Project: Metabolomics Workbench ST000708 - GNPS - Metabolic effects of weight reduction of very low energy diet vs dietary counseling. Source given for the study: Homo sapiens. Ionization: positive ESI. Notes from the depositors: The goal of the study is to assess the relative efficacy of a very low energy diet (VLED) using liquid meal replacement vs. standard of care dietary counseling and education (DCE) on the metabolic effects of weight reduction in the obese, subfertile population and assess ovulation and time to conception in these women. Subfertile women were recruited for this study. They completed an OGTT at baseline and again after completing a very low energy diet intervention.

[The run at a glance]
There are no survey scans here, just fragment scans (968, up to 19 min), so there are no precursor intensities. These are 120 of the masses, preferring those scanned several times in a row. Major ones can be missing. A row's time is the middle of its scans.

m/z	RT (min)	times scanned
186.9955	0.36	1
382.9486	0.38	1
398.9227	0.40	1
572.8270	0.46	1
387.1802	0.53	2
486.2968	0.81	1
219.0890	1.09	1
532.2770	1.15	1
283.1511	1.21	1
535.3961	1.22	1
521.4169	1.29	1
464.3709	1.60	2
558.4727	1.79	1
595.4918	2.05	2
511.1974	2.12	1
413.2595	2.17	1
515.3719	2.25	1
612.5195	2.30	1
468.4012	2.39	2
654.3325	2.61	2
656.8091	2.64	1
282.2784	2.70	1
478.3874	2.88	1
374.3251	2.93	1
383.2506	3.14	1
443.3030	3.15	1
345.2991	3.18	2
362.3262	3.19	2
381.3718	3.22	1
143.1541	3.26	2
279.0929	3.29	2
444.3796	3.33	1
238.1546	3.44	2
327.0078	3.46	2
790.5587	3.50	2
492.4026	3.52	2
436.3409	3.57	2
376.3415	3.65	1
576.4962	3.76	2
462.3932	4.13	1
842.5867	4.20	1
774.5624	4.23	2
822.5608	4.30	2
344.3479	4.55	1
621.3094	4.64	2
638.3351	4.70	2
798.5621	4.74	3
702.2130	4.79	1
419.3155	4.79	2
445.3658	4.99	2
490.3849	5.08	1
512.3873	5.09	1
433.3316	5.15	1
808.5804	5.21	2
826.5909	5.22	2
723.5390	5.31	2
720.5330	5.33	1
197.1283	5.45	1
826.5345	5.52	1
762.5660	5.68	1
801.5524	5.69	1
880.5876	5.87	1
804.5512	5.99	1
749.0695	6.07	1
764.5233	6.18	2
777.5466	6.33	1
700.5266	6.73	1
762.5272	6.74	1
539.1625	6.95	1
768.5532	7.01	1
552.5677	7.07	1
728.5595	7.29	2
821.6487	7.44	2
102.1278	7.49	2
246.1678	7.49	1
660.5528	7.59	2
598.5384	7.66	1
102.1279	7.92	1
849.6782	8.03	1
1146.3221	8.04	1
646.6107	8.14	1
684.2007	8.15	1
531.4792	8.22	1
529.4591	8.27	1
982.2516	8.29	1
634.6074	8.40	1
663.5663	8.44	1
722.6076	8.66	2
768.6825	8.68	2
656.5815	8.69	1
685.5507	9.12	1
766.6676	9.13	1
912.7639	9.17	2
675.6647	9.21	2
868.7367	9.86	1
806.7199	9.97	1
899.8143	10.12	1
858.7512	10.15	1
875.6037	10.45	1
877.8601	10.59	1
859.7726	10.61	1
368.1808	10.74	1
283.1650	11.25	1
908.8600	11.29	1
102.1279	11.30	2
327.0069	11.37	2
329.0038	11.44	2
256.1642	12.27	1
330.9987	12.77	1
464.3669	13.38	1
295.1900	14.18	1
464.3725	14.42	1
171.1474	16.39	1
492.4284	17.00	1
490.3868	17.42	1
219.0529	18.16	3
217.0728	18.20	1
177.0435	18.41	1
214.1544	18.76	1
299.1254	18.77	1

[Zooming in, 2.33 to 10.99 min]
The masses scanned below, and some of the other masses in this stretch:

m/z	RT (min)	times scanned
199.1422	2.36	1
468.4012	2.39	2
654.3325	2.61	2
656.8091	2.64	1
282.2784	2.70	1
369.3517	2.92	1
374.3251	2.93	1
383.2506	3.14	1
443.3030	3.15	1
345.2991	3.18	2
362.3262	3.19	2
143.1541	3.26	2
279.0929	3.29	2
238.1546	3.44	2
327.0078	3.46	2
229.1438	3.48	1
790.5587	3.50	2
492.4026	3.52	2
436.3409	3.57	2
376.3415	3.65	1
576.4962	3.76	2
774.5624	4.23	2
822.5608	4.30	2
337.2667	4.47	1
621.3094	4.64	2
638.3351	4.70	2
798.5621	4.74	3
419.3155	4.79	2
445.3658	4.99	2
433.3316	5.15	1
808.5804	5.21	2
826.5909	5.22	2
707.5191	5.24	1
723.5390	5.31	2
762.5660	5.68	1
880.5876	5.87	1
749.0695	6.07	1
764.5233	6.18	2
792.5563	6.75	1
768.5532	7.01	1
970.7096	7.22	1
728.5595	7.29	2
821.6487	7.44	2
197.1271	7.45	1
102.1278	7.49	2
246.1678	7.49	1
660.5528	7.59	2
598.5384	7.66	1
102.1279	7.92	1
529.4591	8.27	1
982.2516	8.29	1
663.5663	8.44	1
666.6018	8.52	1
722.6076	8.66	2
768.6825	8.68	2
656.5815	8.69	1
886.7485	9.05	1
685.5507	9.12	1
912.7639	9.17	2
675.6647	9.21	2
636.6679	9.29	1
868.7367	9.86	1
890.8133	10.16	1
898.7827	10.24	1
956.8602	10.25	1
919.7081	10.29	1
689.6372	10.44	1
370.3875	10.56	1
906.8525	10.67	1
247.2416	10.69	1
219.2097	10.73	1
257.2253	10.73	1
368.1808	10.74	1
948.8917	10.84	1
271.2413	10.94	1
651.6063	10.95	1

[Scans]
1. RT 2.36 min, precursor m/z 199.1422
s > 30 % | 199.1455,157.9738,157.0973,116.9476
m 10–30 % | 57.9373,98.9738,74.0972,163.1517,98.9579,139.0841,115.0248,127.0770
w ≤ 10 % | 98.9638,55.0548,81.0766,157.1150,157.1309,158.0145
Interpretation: Losses from the precursor: C2H2O to 157.1309.

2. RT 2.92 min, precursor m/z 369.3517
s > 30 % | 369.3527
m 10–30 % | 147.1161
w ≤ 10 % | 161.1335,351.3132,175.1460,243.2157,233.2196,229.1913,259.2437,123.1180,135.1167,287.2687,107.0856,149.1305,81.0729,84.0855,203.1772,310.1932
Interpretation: Ion formula probably C27H45+.

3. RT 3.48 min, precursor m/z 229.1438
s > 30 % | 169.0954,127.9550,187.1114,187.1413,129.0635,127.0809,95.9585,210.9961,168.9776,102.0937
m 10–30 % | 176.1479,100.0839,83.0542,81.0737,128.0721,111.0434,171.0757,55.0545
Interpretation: Small ions: 55.0545 C4H7+.

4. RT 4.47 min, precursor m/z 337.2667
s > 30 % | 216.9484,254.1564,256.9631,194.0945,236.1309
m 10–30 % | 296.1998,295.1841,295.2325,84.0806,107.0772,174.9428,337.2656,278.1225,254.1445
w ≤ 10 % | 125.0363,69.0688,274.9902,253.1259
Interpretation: Small ions: 84.0806 C5H10N+, 69.0688 C5H9+. Commonly read as 84.0806 (lysine or pipecolate immonium), though other structures fit.

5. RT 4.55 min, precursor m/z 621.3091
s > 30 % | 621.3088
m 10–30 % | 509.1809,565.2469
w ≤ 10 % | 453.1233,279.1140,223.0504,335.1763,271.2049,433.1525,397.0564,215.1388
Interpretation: C33H51O7P2+; most likely C33H50O7P2 as [M+H]+. No structure assigned. Class: Benzene and substituted derivatives.
Assigned peaks: 223.0504 = C11H12O3P+; 271.2049 = C19H27O+; 279.1140 = C15H20O3P+; 335.1763 = C19H28O3P+; 433.1525 = C19H31O7P2+; 453.1233 = C21H27O7P2+; 565.2469 = C29H43O7P2+ (loss of C4H8); 621.3088 = C33H51O7P2+ precursor

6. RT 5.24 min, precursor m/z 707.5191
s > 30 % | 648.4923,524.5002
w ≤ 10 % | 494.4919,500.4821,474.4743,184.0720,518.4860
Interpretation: Formula candidates: C40H71N2O8+, score 0.29.

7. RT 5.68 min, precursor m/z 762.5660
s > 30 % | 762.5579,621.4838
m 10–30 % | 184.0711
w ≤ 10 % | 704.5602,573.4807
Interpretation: A weak lead: PS O-35:1, C41H80NO9P, [M+H]+.
Assigned peaks: 621.4838 = C34H70O7P+; 704.5602 = C39H79NO7P+ (loss of C2H2O2); 762.5579 = C41H81NO9P+ precursor

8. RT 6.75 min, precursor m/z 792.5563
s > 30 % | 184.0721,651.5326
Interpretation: Ion formula probably C45H79NO8P+. Class: Glycerophospholipids.
Assigned peaks: 184.0721 = C5H15NO4P+; 651.5326 = C43H71O4+

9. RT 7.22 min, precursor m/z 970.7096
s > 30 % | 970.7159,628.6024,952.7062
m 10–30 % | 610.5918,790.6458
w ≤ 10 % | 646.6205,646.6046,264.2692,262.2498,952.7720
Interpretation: A weak lead: Hex2Cer 42:3;O2, C54H99NO13, [M+H]+.
Assigned peaks: 264.2692 = C18H34N+; 610.5918 = C42H76NO+; 628.6024 = C42H78NO2+; 790.6458 = C52H86O5+•; 952.7062 = C54H98NO12+ (loss of H2O); 970.7159 = C54H100NO13+ precursor

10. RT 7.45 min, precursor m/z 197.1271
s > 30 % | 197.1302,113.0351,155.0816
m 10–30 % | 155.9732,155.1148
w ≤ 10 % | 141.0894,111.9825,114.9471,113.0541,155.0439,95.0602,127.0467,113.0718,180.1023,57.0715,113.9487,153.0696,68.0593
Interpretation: Small ions: 95.0602 C5H7N2+.

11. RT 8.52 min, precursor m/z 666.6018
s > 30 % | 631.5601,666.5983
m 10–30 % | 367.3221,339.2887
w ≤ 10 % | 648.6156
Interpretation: Composition C41H80NO5+; not identified further. A better scan would help confirm this.

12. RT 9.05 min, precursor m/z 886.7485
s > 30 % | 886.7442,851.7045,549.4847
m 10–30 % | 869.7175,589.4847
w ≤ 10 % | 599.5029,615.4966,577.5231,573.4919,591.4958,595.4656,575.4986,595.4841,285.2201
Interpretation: Composition C55H100NO7+; not identified further.

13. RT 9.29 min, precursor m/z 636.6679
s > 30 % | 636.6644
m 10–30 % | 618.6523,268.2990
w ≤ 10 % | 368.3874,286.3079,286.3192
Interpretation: [M+H]+ of C42H85NO2; a weak lead is N-[(2S,3R)-3-hydroxyoctadecan-2-yl]tetracosanamide, CCCCCCCCCCCCCCCCCCCCCCCC(=O)NC(C)C(O)CCCCCCCCCCCCCCC or something close to it.
Assigned peaks: 268.2990 = C18H38N+; 368.3874 = C24H50NO+; 618.6523 = C42H84NO+ (loss of H2O); 636.6644 = C42H86NO2+ precursor

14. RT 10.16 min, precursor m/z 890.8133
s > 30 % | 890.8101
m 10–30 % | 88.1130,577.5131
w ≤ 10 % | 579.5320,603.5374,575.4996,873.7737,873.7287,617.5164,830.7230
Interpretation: Composition C56H108NO6+; not identified further. A better scan would help confirm this.

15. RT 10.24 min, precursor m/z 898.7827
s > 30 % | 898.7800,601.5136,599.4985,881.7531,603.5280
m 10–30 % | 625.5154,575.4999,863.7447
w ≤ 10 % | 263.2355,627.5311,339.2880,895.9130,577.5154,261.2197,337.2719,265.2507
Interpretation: Lipid: TG 54:5 (C57H100O6, [M+NH4]+). Sum composition; the individual chains are not resolved.
Assigned peaks: 261.2197 = C18H29O+; 263.2355 = C18H31O+; 265.2507 = C18H33O+; 337.2719 = C21H37O3+; 339.2880 = C21H39O3+; 575.4999 = C37H67O4+; 577.5154 = C37H69O4+; 625.5154 = C41H69O4+; 627.5311 = C41H71O4+; 863.7447 = C57H99O5+ (loss of H2O + NH3); 881.7531 = C57H101O6+ (loss of NH3); 898.7800 = C57H104NO6+ precursor

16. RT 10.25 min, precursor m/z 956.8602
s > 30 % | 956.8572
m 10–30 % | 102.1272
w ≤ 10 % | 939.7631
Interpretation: Ion formula probably C61H114NO6+. A better scan would help confirm this.

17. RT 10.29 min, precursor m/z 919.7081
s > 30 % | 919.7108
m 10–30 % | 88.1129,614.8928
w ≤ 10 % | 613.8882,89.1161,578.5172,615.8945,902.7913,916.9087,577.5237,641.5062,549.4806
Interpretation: Appears at about the same time as scan 15, and the two masses fit one molecule, C57H100O6, as [M+NH4]+ there and [M+K]+ here. That would make the ion C57H100KO6+.

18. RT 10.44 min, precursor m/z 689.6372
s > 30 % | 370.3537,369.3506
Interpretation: Formula candidates: C40H85N2O6+, score 0.13.

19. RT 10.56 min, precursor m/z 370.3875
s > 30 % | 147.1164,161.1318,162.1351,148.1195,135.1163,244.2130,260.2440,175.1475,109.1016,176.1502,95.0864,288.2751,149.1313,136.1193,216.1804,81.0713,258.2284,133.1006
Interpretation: Small ions: 161.1318 C12H17+, 149.1313 C11H17+, 147.1164 C11H15+, 135.1163 C10H15+, 133.1006 C10H13+, 109.1016 C8H13+.

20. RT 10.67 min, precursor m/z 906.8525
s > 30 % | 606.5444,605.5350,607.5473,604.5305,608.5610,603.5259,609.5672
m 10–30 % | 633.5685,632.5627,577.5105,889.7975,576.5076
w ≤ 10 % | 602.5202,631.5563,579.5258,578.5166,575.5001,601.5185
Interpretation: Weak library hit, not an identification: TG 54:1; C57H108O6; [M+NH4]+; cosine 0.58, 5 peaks.

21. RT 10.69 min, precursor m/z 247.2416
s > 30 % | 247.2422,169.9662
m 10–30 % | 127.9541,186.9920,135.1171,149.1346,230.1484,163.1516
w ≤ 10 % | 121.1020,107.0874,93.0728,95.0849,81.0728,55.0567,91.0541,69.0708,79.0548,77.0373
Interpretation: Ion formula probably C18H31+. The call may need more than this one scan.

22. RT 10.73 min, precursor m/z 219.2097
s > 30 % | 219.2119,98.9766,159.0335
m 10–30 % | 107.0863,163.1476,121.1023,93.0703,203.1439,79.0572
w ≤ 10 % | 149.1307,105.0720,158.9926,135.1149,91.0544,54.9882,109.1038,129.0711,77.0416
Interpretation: Losses from the precursor: C4H8 to 163.1476. Small ions: 163.1476 C12H19+, 93.0703 C7H9+, 91.0544 C7H7+.

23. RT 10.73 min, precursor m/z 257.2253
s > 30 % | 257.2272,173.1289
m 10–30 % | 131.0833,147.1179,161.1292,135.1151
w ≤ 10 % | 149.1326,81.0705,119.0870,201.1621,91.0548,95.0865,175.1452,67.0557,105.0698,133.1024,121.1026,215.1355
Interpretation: Composition C19H29+; not identified further. A better scan would help confirm this.

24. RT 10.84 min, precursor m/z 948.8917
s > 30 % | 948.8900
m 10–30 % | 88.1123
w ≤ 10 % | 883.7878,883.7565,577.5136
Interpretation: Ion formula probably C60H118NO6+. Class: Glycerolipids.

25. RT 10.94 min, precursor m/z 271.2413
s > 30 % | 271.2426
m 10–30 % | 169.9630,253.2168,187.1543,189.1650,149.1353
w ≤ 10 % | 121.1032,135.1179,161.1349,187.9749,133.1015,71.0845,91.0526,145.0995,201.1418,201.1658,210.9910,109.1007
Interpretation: Ion formula probably C20H31+.

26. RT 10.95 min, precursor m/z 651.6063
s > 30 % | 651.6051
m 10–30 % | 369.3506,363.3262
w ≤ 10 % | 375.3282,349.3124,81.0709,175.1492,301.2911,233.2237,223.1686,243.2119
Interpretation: Formula candidates: C45H79O2+, score 0.79. If right, neutral C45H78O2, [M+H]+. Under C45H79O2+: assigned product ions: 369.3506 C27H45+, 363.3262 C24H43O2+, 223.1686 C14H23O2+.

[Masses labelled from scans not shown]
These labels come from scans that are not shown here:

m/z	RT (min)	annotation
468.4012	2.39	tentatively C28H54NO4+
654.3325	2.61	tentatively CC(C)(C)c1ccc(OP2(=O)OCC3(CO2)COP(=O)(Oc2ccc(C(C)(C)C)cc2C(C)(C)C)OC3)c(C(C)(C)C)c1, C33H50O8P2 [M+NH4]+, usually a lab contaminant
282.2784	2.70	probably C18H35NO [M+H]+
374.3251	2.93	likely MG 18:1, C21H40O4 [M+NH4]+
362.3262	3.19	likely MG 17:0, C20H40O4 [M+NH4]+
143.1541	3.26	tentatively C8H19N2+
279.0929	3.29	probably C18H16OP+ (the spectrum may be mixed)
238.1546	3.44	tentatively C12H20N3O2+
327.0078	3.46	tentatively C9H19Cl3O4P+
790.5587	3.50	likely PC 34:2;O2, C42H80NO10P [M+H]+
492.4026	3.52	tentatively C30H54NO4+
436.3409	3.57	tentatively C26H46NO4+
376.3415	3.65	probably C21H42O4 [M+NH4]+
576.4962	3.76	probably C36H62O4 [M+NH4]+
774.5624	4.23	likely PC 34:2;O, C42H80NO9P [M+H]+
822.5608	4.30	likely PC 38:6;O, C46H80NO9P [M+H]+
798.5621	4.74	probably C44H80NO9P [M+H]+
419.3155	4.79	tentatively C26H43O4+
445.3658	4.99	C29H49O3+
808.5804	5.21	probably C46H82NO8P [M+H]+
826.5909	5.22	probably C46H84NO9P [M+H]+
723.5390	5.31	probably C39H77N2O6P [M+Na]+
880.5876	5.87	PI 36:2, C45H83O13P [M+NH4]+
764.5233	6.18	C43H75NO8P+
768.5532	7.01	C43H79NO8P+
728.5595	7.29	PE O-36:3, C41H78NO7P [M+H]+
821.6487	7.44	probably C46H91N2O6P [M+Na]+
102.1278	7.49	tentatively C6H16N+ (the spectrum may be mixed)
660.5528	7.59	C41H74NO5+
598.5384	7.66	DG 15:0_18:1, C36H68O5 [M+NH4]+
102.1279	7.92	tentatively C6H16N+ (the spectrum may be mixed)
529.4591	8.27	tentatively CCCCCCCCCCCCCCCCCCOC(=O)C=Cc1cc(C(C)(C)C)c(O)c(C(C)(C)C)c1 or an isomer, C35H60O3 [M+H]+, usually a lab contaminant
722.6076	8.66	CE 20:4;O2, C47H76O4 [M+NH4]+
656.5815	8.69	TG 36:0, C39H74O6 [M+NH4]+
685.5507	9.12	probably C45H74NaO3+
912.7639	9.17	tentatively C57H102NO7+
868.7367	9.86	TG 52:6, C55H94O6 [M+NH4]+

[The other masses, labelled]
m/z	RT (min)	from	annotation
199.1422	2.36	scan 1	unassigned
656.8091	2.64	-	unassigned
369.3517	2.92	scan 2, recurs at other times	tentatively C27H45+ (perhaps background, or a peak's tail)
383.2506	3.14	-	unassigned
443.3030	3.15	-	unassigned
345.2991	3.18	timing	probably [M+H]+ of the molecule that gives 362.3262 (likely MG 17:0)
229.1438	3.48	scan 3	unassigned
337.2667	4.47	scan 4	unassigned
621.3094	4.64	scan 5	probably C33H50O7P2 [M+H]+
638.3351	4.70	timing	probably [M+NH4]+ of the molecule that gives 621.3094 (C33H50O7P2)
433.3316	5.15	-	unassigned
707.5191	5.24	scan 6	unassigned
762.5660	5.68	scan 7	tentatively PS O-35:1, C41H80NO9P [M+H]+
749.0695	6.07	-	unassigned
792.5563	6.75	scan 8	tentatively C45H79NO8P+
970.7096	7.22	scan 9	tentatively Hex2Cer 42:3;O2, C54H99NO13 [M+H]+
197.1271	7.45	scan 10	unassigned
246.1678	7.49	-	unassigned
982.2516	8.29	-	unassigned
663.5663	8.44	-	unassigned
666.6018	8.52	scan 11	probably C41H80NO5+
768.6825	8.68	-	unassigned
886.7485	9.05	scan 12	probably C55H100NO7+
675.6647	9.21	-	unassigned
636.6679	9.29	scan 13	tentatively N-[(2S,3R)-3-hydroxyoctadecan-2-yl]tetracosanamide or an isomer, C42H85NO2 [M+H]+
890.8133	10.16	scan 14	probably C56H108NO6+
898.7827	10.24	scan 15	TG 54:5, C57H100O6 [M+NH4]+
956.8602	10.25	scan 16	tentatively C61H114NO6+
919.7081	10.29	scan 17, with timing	probably [M+K]+ of the molecule that gives 898.7827 (TG 54:5)
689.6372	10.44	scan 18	unassigned
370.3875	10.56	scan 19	unassigned
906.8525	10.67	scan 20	unassigned
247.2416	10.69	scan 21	tentatively C18H31+
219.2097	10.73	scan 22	unassigned
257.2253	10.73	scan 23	probably C19H29+
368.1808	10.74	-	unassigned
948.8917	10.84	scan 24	tentatively C60H118NO6+
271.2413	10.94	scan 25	tentatively C20H31+
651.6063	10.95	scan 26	unassigned

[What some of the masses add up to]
- At 3.19 min, 2 masses probably come from one molecule, likely MG 17:0 (C20H40O4): 362.3262 [M+NH4]+ and 345.2991 [M+H]+.
- At 4.64 min, 2 masses probably come from one molecule, C33H50O7P2: 621.3094 [M+H]+ and 638.3351 [M+NH4]+.
- At 10.24 min, 2 masses probably come from one molecule, TG 54:5 (C57H100O6): 898.7827 [M+NH4]+ and 919.7081 [M+K]+.